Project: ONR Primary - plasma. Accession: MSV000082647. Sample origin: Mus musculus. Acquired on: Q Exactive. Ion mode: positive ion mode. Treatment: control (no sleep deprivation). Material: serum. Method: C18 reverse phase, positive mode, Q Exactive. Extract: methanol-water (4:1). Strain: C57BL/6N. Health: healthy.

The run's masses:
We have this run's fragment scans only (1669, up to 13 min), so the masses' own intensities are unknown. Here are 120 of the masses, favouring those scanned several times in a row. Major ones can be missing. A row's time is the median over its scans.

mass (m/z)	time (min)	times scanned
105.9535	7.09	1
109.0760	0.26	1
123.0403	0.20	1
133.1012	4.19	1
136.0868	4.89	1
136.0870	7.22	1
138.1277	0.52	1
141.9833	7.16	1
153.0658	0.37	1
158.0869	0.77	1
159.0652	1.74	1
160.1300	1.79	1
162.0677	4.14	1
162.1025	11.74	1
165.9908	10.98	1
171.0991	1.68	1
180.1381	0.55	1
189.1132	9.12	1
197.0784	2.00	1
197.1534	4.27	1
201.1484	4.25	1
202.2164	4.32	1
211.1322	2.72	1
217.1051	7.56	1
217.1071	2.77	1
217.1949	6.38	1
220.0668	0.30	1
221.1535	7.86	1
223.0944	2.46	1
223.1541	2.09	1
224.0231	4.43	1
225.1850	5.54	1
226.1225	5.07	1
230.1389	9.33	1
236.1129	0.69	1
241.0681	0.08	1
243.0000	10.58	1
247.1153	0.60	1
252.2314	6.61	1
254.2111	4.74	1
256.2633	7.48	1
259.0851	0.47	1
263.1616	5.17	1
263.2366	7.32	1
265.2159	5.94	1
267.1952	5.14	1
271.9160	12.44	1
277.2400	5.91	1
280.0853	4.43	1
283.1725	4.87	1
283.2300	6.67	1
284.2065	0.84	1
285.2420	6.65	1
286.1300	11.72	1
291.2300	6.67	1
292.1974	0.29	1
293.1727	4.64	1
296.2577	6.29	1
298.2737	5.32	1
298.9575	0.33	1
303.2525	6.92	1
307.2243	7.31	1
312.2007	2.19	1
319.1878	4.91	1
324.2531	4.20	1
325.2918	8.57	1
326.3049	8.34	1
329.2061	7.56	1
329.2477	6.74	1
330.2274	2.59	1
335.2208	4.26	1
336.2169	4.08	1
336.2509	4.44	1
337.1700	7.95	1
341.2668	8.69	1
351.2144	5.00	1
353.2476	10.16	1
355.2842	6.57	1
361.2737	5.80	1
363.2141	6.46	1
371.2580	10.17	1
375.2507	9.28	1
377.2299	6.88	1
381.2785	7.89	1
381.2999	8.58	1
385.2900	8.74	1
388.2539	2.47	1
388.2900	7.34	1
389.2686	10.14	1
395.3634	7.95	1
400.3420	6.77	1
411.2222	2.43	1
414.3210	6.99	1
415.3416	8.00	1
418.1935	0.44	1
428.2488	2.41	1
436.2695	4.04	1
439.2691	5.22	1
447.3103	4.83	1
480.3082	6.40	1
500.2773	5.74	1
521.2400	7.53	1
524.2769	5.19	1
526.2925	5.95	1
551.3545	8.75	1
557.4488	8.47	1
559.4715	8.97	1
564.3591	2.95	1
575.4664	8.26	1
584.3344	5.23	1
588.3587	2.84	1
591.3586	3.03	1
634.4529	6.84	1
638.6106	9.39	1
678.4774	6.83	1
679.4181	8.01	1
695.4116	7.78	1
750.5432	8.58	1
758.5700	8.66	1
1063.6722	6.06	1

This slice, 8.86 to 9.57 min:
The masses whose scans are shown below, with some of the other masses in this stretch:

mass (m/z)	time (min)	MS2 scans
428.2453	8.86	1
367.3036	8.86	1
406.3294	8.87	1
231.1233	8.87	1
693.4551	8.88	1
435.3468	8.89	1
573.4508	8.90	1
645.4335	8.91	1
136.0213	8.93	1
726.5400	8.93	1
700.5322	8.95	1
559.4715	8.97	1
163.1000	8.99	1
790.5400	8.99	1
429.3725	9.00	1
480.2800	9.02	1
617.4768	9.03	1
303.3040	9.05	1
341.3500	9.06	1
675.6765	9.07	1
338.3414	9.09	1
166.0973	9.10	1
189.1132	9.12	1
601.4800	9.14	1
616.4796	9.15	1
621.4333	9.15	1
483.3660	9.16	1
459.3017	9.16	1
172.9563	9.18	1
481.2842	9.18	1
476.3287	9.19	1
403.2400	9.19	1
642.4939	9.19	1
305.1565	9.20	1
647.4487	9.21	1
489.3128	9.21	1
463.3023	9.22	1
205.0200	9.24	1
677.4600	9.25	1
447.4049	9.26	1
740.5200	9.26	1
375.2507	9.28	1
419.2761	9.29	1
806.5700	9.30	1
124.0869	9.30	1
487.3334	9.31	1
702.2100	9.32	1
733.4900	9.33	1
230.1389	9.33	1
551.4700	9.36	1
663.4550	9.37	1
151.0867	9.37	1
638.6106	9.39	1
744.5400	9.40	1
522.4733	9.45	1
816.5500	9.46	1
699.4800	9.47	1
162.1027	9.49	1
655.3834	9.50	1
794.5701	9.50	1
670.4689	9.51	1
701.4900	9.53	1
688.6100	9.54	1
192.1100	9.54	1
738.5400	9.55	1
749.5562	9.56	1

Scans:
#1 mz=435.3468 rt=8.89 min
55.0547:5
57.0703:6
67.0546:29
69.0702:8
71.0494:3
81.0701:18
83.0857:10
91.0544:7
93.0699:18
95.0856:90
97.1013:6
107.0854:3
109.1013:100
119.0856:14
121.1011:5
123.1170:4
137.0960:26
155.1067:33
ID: Composition C27H47O4+; not identified further. Class: Fatty Acyls.
Annotated peaks: m/z 155.1067 C9H15O2+; m/z 137.0960 C9H13O+; m/z 123.1170 C9H15+; m/z 121.1011 C9H13+; m/z 119.0856 C9H11+; m/z 109.1013 C8H13+; m/z 97.1013 C7H13+; m/z 95.0856 C7H11+; m/z 93.0699 C7H9+; m/z 91.0544 C7H7+; m/z 83.0857 C6H11+; m/z 81.0701 C6H9+; m/z 69.0702 C5H9+; m/z 67.0546 C5H7+; m/z 57.0703 C4H9+; m/z 55.0547 C4H7+

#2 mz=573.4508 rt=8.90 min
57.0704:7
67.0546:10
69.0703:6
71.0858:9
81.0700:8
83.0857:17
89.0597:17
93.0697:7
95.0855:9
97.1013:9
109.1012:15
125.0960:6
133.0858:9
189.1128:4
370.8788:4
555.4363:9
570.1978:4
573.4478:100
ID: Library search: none. Formula: undetermined. Low-mass fragments fit 133.0858 C6H13O3+, 125.0960 C8H13O+, 109.1012 C8H13+, 97.1013 C7H13+, 95.0855 C7H11+, 93.0697 C7H9+, 89.0597 C4H9O2+, 83.0857 C6H11+, 81.0700 C6H9+, 71.0858 C5H11+, 69.0703 C5H9+, 67.0546 C5H7+, 57.0704 C4H9+. Often a marker: 133.0858 (polyethylene glycol unit), 89.0597 (polyethylene glycol unit); isomers are possible.

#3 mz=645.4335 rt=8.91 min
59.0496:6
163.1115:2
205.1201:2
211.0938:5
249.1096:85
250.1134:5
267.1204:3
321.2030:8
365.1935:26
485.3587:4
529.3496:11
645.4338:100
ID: Likely formula C36H62O8 ([M+Na]+, ion C36H62NaO8+).
Annotated peaks: m/z 645.4338 precursor; m/z 529.3496 C30H50NaO6+ (C6H12O2 lost); m/z 485.3587 C29H50NaO4+ (C7H12O4 lost); m/z 365.1935 C18H30NaO6+; m/z 321.2030 C17H30NaO4+; m/z 249.1096 C12H18NaO4+; m/z 211.0938 C9H16NaO4+; m/z 59.0496 C3H7O+

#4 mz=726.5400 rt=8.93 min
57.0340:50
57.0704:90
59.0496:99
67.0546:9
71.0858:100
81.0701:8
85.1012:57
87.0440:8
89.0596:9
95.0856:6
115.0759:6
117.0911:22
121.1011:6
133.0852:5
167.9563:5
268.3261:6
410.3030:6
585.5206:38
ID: Ion formula probably C41H77NO7P+. Class: Glycerophospholipids.
Annotated peaks: m/z 410.3030 C20H45NO5P+; m/z 121.1011 C9H13+; m/z 117.0911 C6H13O2+; m/z 115.0759 C6H11O2+; m/z 95.0856 C7H11+; m/z 87.0440 C4H7O2+; m/z 85.1012 C6H13+; m/z 81.0701 C6H9+; m/z 71.0858 C5H11+; m/z 67.0546 C5H7+; m/z 59.0496 C3H7O+; m/z 57.0704 C4H9+; m/z 57.0340 C3H5O+

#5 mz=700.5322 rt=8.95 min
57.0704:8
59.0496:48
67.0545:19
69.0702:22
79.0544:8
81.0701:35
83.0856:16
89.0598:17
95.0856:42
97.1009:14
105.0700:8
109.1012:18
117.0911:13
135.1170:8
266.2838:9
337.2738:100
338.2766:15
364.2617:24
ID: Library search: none. Formula: undetermined. Low-mass fragments fit 135.1170 C10H15+, 117.0911 C6H13O2+, 109.1012 C8H13+, 105.0700 C8H9+, 97.1009 C7H13+, 95.0856 C7H11+, 89.0598 C4H9O2+, 83.0856 C6H11+, 81.0701 C6H9+, 79.0544 C6H7+, 69.0702 C5H9+, 67.0545 C5H7+, 59.0496 C3H7O+, 57.0704 C4H9+. Often a marker: 89.0598 (polyethylene glycol unit); isomers are possible.

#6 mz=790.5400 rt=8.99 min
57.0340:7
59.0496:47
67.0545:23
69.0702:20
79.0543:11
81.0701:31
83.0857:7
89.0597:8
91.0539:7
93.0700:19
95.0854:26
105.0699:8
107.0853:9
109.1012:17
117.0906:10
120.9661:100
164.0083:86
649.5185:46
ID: [M+H]+ of PE 40:7, C45H76NO8P (rule-based lipid annotation).
Annotated peaks: m/z 649.5185 C43H69O4+ (C2H8NO4P lost); m/z 117.0906 C6H13O2+; m/z 109.1012 C8H13+; m/z 107.0853 C8H11+; m/z 105.0699 C8H9+; m/z 95.0854 C7H11+; m/z 93.0700 C7H9+; m/z 91.0539 C7H7+; m/z 83.0857 C6H11+; m/z 81.0701 C6H9+; m/z 79.0543 C6H7+; m/z 69.0702 C5H9+; m/z 67.0545 C5H7+; m/z 59.0496 C3H7O+; m/z 57.0340 C3H5O+

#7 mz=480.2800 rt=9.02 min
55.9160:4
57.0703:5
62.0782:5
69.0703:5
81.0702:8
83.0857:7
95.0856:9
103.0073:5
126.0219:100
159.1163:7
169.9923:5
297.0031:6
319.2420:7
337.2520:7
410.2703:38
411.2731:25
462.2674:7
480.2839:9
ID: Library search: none. Formula: undetermined. Low-mass fragments fit 159.1163 C12H15+, 95.0856 C7H11+, 83.0857 C6H11+, 81.0702 C6H9+, 69.0703 C5H9+.

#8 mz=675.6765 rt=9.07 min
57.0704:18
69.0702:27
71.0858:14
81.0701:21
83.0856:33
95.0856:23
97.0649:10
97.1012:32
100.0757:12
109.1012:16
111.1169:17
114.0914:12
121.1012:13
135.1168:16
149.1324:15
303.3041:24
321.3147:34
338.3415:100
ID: Composition C44H87N2O2+; not identified further. Class: Fatty Acyls.
Annotated peaks: m/z 338.3415 C22H44NO+; m/z 321.3147 C22H41O+; m/z 303.3041 C22H39+; m/z 149.1324 C11H17+; m/z 135.1168 C10H15+; m/z 121.1012 C9H13+; m/z 114.0914 C6H12NO+; m/z 111.1169 C8H15+; m/z 109.1012 C8H13+; m/z 100.0757 C5H10NO+; m/z 97.1012 C7H13+; m/z 97.0649 C6H9O+; m/z 95.0856 C7H11+; m/z 83.0856 C6H11+; m/z 81.0701 C6H9+; m/z 71.0858 C5H11+; m/z 69.0702 C5H9+; m/z 57.0704 C4H9+

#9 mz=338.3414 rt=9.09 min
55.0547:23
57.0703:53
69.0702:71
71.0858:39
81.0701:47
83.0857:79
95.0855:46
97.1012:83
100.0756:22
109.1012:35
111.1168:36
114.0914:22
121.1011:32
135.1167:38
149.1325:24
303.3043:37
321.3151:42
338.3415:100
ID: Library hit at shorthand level: FA 22:1 amide | C22H43NO | [M+H]+. Double-bond position and branching are not determined. Compound class: fatty acid amide.
Annotated peaks: m/z 338.3415 precursor; m/z 321.3151 C22H41O+ (NH3 lost); m/z 303.3043 C22H39+ (H2O + NH3 lost); m/z 149.1325 C11H17+; m/z 135.1167 C10H15+; m/z 121.1011 C9H13+; m/z 114.0914 C6H12NO+; m/z 111.1168 C8H15+; m/z 109.1012 C8H13+; m/z 100.0756 C5H10NO+; m/z 97.1012 C7H13+; m/z 95.0855 C7H11+; m/z 83.0857 C6H11+; m/z 81.0701 C6H9+; m/z 71.0858 C5H11+; m/z 69.0702 C5H9+; m/z 57.0703 C4H9+; m/z 55.0547 C4H7+

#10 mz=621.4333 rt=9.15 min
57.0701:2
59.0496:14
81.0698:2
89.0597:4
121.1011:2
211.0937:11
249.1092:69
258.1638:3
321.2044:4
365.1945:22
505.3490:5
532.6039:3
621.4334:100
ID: Likely formula C34H62O8 ([M+Na]+, ion C34H62NaO8+).
Annotated peaks: m/z 621.4334 precursor; m/z 505.3490 C28H50NaO6+ (C6H12O2 lost); m/z 365.1945 C18H30NaO6+; m/z 321.2044 C17H30NaO4+; m/z 249.1092 C12H18NaO4+; m/z 211.0937 C9H16NaO4+; m/z 59.0496 C3H7O+

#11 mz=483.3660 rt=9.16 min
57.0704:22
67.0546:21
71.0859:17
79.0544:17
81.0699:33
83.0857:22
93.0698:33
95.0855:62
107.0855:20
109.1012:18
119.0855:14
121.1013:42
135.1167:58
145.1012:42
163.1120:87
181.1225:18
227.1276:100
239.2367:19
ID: Likely formula C28H50O6 ([M+H]+, ion C28H51O6+).
Annotated peaks: m/z 239.2367 C16H31O+; m/z 227.1276 C12H19O4+; m/z 181.1225 C11H17O2+; m/z 163.1120 C11H15O+; m/z 145.1012 C11H13+; m/z 135.1167 C10H15+; m/z 121.1013 C9H13+; m/z 119.0855 C9H11+; m/z 109.1012 C8H13+; m/z 107.0855 C8H11+; m/z 95.0855 C7H11+; m/z 93.0698 C7H9+; m/z 83.0857 C6H11+; m/z 81.0699 C6H9+; m/z 79.0544 C6H7+; m/z 71.0859 C5H11+; m/z 67.0546 C5H7+; m/z 57.0704 C4H9+

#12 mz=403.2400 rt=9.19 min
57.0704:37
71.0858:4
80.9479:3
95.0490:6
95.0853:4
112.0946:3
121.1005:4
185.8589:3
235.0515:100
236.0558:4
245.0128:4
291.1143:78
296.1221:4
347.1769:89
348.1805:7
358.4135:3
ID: Likely formula C24H35O3P ([M+H]+, ion C24H36O3P+). Class: Benzene and substituted derivatives.
Possible structures for C24H35O3P [M+H]+ (probability): CC(C)(C)c1ccc(OP(O)Oc2ccc(C(C)(C)C)cc2C(C)(C)C)cc1, p=12%; CC(C)(C)c1ccc(OP(O)Oc2ccccc2C(C)(C)C)c(C(C)(C)C)c1, p=9%; CCCCOP(Oc1ccc(C(C)(C)C)cc1)Oc1ccc(C(C)(C)C)cc1 (in silico), p=4%; something else, p=75%
Annotated peaks: m/z 347.1769 C20H28O3P+ (C4H8 lost); m/z 291.1143 C16H20O3P+ (C8H16 lost); m/z 235.0515 C12H12O3P+ (C12H24 lost); m/z 121.1005 C9H13+; m/z 95.0853 C7H11+; m/z 57.0704 C4H9+

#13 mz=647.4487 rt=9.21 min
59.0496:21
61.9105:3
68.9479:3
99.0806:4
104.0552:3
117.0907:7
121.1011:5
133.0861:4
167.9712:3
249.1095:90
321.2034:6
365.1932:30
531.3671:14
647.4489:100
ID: Likely formula C36H64O8 ([M+Na]+, ion C36H64NaO8+).
Annotated peaks: m/z 647.4489 precursor; m/z 531.3671 C30H52NaO6+ (C6H12O2 lost); m/z 365.1932 C18H30NaO6+; m/z 321.2034 C17H30NaO4+; m/z 249.1095 C12H18NaO4+; m/z 121.1011 C9H13+; m/z 117.0907 C6H13O2+; m/z 99.0806 C6H11O+; m/z 59.0496 C3H7O+

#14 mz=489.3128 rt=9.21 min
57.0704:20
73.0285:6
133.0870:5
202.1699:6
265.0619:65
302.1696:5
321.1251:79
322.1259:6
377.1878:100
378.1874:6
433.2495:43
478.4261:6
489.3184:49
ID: Likely formula C29H45O4P ([M+H]+, ion C29H46O4P+). Class: Organic phosphoric acids and derivatives.
Annotated peaks: m/z 489.3184 precursor; m/z 433.2495 C25H38O4P+ (C4H8 lost); m/z 377.1878 C21H30O4P+ (C8H16 lost); m/z 321.1251 C17H22O4P+ (C12H24 lost); m/z 265.0619 C13H14O4P+; m/z 57.0704 C4H9+

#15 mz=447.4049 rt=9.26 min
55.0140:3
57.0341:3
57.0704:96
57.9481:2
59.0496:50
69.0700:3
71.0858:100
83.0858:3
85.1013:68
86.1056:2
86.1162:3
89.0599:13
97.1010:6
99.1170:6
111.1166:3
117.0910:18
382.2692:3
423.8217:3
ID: Likely formula C26H54O5 ([M+H]+, ion C26H55O5+). Class: Organooxygen compounds.
Possible structures for C26H54O5 [M+H]+ (probability): CCCCCCCCCCCCCCOCC(C)OCC(C)OCC(C)OCC(C)O (in silico), p=16%; 2-[2-[2-(2-octadecoxyethoxy)ethoxy]ethoxy]ethanol, CCCCCCCCCCCCCCCCCCOCCOCCOCCOCCO, p=5%; something else, p=79%
Annotated peaks: m/z 117.0910 C6H13O2+; m/z 99.1170 C7H15+; m/z 97.1010 C7H13+; m/z 85.1013 C6H13+; m/z 71.0858 C5H11+; m/z 59.0496 C3H7O+; m/z 57.0704 C4H9+

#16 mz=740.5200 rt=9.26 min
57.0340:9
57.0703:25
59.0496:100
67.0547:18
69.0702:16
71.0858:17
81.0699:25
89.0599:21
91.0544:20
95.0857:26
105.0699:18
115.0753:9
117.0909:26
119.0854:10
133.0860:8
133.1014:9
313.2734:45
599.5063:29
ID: Composition C41H75NO8P+; not identified further. Class: Glycerophospholipids.
Annotated peaks: m/z 313.2734 C19H37O3+; m/z 133.1014 C10H13+; m/z 119.0854 C9H11+; m/z 117.0909 C6H13O2+; m/z 115.0753 C6H11O2+; m/z 105.0699 C8H9+; m/z 95.0857 C7H11+; m/z 91.0544 C7H7+; m/z 81.0699 C6H9+; m/z 71.0858 C5H11+; m/z 69.0702 C5H9+; m/z 67.0547 C5H7+; m/z 59.0496 C3H7O+; m/z 57.0703 C4H9+; m/z 57.0340 C3H5O+

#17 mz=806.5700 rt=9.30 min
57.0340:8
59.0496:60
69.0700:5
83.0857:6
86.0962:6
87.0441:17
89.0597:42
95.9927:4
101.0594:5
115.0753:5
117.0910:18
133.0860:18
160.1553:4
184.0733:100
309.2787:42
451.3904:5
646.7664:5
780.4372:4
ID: [M+H]+ of PC 38:6, C46H80NO8P (rule-based lipid annotation).
Annotated peaks: m/z 451.3904 C25H56O4P+; m/z 309.2787 C20H37O2+; m/z 184.0733 C5H15NO4P+; m/z 117.0910 C6H13O2+; m/z 115.0753 C6H11O2+; m/z 101.0594 C5H9O2+; m/z 87.0441 C4H7O2+; m/z 86.0962 C5H12N+; m/z 83.0857 C6H11+; m/z 69.0700 C5H9+; m/z 59.0496 C3H7O+; m/z 57.0340 C3H5O+

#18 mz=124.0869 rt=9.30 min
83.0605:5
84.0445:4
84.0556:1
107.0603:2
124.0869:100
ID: Composition C6H10N3+; not identified further. Class: Diazines.
Annotated peaks: m/z 124.0869 precursor; m/z 107.0603 C6H7N2+ (NH3 lost); m/z 84.0556 C3H6N3+ (C3H4 lost); m/z 83.0605 C4H7N2+ (C2H3N lost)

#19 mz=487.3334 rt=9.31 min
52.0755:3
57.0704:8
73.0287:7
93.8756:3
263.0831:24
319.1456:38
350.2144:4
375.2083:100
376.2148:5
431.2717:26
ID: Likely formula C30H47O3P ([M+H]+, ion C30H48O3P+). Class: Benzene and substituted derivatives.
Possible structures for C30H47O3P [M+H]+ (probability): CCP(=O)(Oc1ccc(C(C)(C)C)cc1C(C)(C)C)Oc1ccc(C(C)(C)C)cc1C(C)(C)C (in silico), p=8%; bis(2,4-ditert-butyl-6-methylphenyl) hydrogen phosphite, Cc1cc(C(C)(C)C)cc(C(C)(C)C)c1OP(O)Oc1c(C)cc(C(C)(C)C)cc1C(C)(C)C, p=6%; bis(2,4-ditert-butylphenyl) ethyl phosphite, CCOP(Oc1ccc(C(C)(C)C)cc1C(C)(C)C)Oc1ccc(C(C)(C)C)cc1C(C)(C)C, p=4%; bis(2,6-ditert-butyl-4-methylphenyl) hydrogen phosphite, Cc1cc(C(C)(C)C)c(OP(O)Oc2c(C(C)(C)C)cc(C)cc2C(C)(C)C)c(C(C)(C)C)c1, p=4%; something else, p=78%
Annotated peaks: m/z 431.2717 C26H40O3P+ (C4H8 lost); m/z 375.2083 C22H32O3P+ (C8H16 lost); m/z 319.1456 C18H24O3P+ (C12H24 lost); m/z 263.0831 C14H16O3P+; m/z 57.0704 C4H9+

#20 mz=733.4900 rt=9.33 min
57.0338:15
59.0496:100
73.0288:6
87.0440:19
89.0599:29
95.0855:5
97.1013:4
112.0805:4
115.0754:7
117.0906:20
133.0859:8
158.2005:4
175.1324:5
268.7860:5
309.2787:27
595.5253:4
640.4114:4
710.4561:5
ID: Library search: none. Formula candidates: C42H69O10+ 0.20; C41H70N2O7P+ 0.08. Low-mass fragments fit 133.0859 C6H13O3+, 117.0906 C6H13O2+, 115.0754 C6H11O2+, 89.0599 C4H9O2+, 87.0440 C4H7O2+, 73.0288 C3H5O2+, 59.0496 C3H7O+, 57.0338 C3H5O+. Often a marker: 89.0599 (polyethylene glycol unit); isomers are possible.

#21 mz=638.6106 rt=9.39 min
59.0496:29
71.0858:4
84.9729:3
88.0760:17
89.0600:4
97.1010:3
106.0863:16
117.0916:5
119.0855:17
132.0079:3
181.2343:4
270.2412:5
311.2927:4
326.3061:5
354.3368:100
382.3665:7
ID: Ion formula probably C40H80NO4+. A better scan would help confirm this.
Annotated peaks: m/z 382.3665 C24H48NO2+; m/z 354.3368 C22H44NO2+; m/z 326.3061 C20H40NO2+; m/z 119.0855 C9H11+; m/z 117.0916 C6H13O2+; m/z 59.0496 C3H7O+

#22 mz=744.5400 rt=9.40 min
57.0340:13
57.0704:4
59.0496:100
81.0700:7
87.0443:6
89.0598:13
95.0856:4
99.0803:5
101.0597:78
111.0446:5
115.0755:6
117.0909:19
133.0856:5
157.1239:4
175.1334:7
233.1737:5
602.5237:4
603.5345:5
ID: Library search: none. Formula candidates: C44H74NO8+ 0.82. The first would be C44H73NO8 as [M+H]+. Under C44H74NO8+: fragment formulas: 603.5345 C39H71O4+, 175.1334 C9H19O3+, 117.0909 C6H13O2+, 115.0755 C6H11O2+, 111.0446 C6H7O2+, 101.0597 C5H9O2+, 99.0803 C6H11O+, 87.0443 C4H7O2+, 81.0700 C6H9+, 59.0496 C3H7O+, 57.0704 C4H9+, 57.0340 C3H5O+.

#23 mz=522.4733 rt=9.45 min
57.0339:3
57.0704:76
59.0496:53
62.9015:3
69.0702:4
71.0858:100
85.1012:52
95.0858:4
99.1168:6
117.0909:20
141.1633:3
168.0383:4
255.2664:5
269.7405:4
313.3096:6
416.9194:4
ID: Likely formula C29H60O6 ([M+NH4]+, ion C29H64NO6+). Class: Organooxygen compounds.
Possible structures for C29H60O6 [M+NH4]+ (probability): CCCCCCCCCCCCCCOCC(C)OCC(C)OCC(C)OCC(C)OCC(C)O (in silico), p=15%; something else, p=85%
Annotated peaks: m/z 117.0909 C6H13O2+; m/z 99.1168 C7H15+; m/z 85.1012 C6H13+; m/z 71.0858 C5H11+; m/z 69.0702 C5H9+; m/z 59.0496 C3H7O+; m/z 57.0704 C4H9+

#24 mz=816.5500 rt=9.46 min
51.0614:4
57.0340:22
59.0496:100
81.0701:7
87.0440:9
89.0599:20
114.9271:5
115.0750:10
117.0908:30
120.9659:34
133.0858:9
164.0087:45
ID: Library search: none. Formula: undetermined. Low-mass fragments fit 133.0858 C6H13O3+, 117.0908 C6H13O2+, 115.0750 C6H11O2+, 89.0599 C4H9O2+, 87.0440 C4H7O2+, 81.0701 C6H9+, 59.0496 C3H7O+, 57.0340 C3H5O+. Often a marker: 89.0599 (polyethylene glycol unit); isomers are possible.

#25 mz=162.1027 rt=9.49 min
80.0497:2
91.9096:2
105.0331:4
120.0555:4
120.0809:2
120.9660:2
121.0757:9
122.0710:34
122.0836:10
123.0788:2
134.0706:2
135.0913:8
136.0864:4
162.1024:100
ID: Composition C9H12N3+; not identified further.
Annotated peaks: m/z 162.1024 precursor; m/z 136.0864 C7H10N3+ (C2H2 lost); m/z 135.0913 C8H11N2+ (HCN lost); m/z 134.0706 C7H8N3+ (C2H4 lost); m/z 122.0836 C7H10N2+•; m/z 122.0710 C6H8N3+ (C3H4 lost); m/z 121.0757 C7H9N2+ (C2H3N lost); m/z 120.0809 C8H10N+ (CH2N2 lost); m/z 120.0555 C6H6N3+ (C3H6 lost); m/z 105.0331 C5H3N3+•; m/z 80.0497 C5H6N+ (C4H6N2 lost)

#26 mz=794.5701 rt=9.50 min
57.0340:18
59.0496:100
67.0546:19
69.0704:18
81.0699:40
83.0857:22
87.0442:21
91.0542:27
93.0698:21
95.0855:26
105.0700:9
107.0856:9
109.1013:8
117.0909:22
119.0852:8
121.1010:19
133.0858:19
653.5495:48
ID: Level 3: PE 40:5 | C45H80NO8P | [M+H]+. Only the total of carbons and double bonds is known.
Annotated peaks: m/z 653.5495 C43H73O4+ (C2H8NO4P lost); m/z 121.1010 C9H13+; m/z 119.0852 C9H11+; m/z 117.0909 C6H13O2+; m/z 109.1013 C8H13+; m/z 107.0856 C8H11+; m/z 105.0700 C8H9+; m/z 95.0855 C7H11+; m/z 93.0698 C7H9+; m/z 91.0542 C7H7+; m/z 87.0442 C4H7O2+; m/z 83.0857 C6H11+; m/z 81.0699 C6H9+; m/z 69.0704 C5H9+; m/z 67.0546 C5H7+; m/z 59.0496 C3H7O+; m/z 57.0340 C3H5O+

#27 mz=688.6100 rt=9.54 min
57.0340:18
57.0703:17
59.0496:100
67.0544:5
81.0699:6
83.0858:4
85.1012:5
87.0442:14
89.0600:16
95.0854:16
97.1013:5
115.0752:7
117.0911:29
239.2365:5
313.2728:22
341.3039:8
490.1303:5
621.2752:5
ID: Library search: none. Formula candidates: C40H82NO7+ 0.39. Low-mass fragments fit 117.0911 C6H13O2+, 115.0752 C6H11O2+, 95.0854 C7H11+, 89.0600 C4H9O2+, 87.0442 C4H7O2+, 81.0699 C6H9+, 67.0544 C5H7+, 59.0496 C3H7O+, 57.0703 C4H9+, 57.0340 C3H5O+. Often a marker: 89.0600 (polyethylene glycol unit); isomers are possible.

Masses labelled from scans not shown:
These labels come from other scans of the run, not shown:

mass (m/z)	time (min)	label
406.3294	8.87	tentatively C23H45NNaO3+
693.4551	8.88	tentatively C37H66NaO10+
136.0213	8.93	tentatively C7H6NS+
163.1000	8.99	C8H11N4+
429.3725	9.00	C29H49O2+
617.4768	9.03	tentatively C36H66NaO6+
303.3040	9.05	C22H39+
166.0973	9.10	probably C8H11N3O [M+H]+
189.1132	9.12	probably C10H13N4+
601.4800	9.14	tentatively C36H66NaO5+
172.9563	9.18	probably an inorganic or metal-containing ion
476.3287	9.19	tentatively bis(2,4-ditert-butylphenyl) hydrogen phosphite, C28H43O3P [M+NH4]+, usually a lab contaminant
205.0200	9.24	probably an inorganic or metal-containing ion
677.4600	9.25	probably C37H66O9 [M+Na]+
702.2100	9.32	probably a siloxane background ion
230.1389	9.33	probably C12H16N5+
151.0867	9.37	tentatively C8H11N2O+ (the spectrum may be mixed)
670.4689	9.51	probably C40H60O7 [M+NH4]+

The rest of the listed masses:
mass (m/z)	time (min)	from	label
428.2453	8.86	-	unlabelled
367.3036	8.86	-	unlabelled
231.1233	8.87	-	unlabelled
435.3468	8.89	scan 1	C27H47O4+
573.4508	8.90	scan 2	unlabelled
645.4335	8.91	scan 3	probably C36H62O8 [M+Na]+
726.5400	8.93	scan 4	tentatively C41H77NO7P+
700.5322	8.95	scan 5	unlabelled
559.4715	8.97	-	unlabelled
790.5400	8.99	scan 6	PE 40:7, C45H76NO8P [M+H]+
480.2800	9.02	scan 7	unlabelled
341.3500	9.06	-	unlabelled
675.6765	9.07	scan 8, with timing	probably [2M+H]+ of the molecule that gives 338.3414 (putatively FA 22:1 amide), usually a lab contaminant
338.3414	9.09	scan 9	putatively FA 22:1 amide, C22H43NO [M+H]+, usually a lab contaminant
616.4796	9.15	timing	probably [M+NH4]+ of the molecule that gives 621.4333 (C34H62O8)
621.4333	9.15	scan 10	probably C34H62O8 [M+Na]+
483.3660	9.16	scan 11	probably C28H50O6 [M+H]+
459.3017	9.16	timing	probably [M+H]+ of the molecule that gives 476.3287 (C28H43O3P), usually a lab contaminant
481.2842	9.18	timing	probably [M+Na]+ of the molecule that gives 476.3287 (C28H43O3P), usually a lab contaminant
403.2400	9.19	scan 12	probably C24H35O3P [M+H]+
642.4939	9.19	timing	probably [M+NH4]+ of the molecule that gives 647.4487 (C36H64O8)
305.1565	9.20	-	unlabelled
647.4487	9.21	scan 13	probably C36H64O8 [M+Na]+
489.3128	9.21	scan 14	probably C29H45O4P [M+H]+
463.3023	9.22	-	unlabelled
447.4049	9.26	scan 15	probably C26H54O5 [M+H]+
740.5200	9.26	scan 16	C41H75NO8P+
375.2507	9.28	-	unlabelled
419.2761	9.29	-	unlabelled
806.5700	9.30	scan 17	PC 38:6, C46H80NO8P [M+H]+
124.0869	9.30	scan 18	C6H10N3+
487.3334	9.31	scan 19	probably C30H47O3P [M+H]+
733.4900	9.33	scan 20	unlabelled
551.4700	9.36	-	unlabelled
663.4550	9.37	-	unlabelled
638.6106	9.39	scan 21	tentatively C40H80NO4+
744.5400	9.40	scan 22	unlabelled
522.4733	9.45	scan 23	probably C29H60O6 [M+NH4]+
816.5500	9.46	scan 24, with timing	probably [M+Na]+ of the molecule that gives 794.5701 (PE 40:5)
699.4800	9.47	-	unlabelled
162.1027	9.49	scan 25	C9H12N3+
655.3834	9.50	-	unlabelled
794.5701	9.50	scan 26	PE 40:5, C45H80NO8P [M+H]+
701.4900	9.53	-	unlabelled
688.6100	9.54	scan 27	unlabelled
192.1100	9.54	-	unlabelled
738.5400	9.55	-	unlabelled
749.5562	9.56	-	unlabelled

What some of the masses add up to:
- At 9.09 min, 2 masses probably come from one molecule, putatively FA 22:1 amide (C22H43NO), usually a lab contaminant: 338.3414 [M+H]+ and 675.6765 [2M+H]+.
- At 9.15 min, 2 masses probably come from one molecule, C34H62O8: 621.4333 [M+Na]+ and 616.4796 [M+NH4]+.
- At 9.19 min, 3 masses probably come from one molecule, tentatively bis(2,4-ditert-butylphenyl) hydrogen phosphite (C28H43O3P), usually a lab contaminant: 476.3287 [M+NH4]+, 459.3017 [M+H]+ and 481.2842 [M+Na]+.
- At 9.21 min, 2 masses probably come from one molecule, C36H64O8: 647.4487 [M+Na]+ and 642.4939 [M+NH4]+.
- At 9.50 min, 2 masses probably come from one molecule, PE 40:5 (C45H80NO8P): 794.5701 [M+H]+ and 816.5500 [M+Na]+.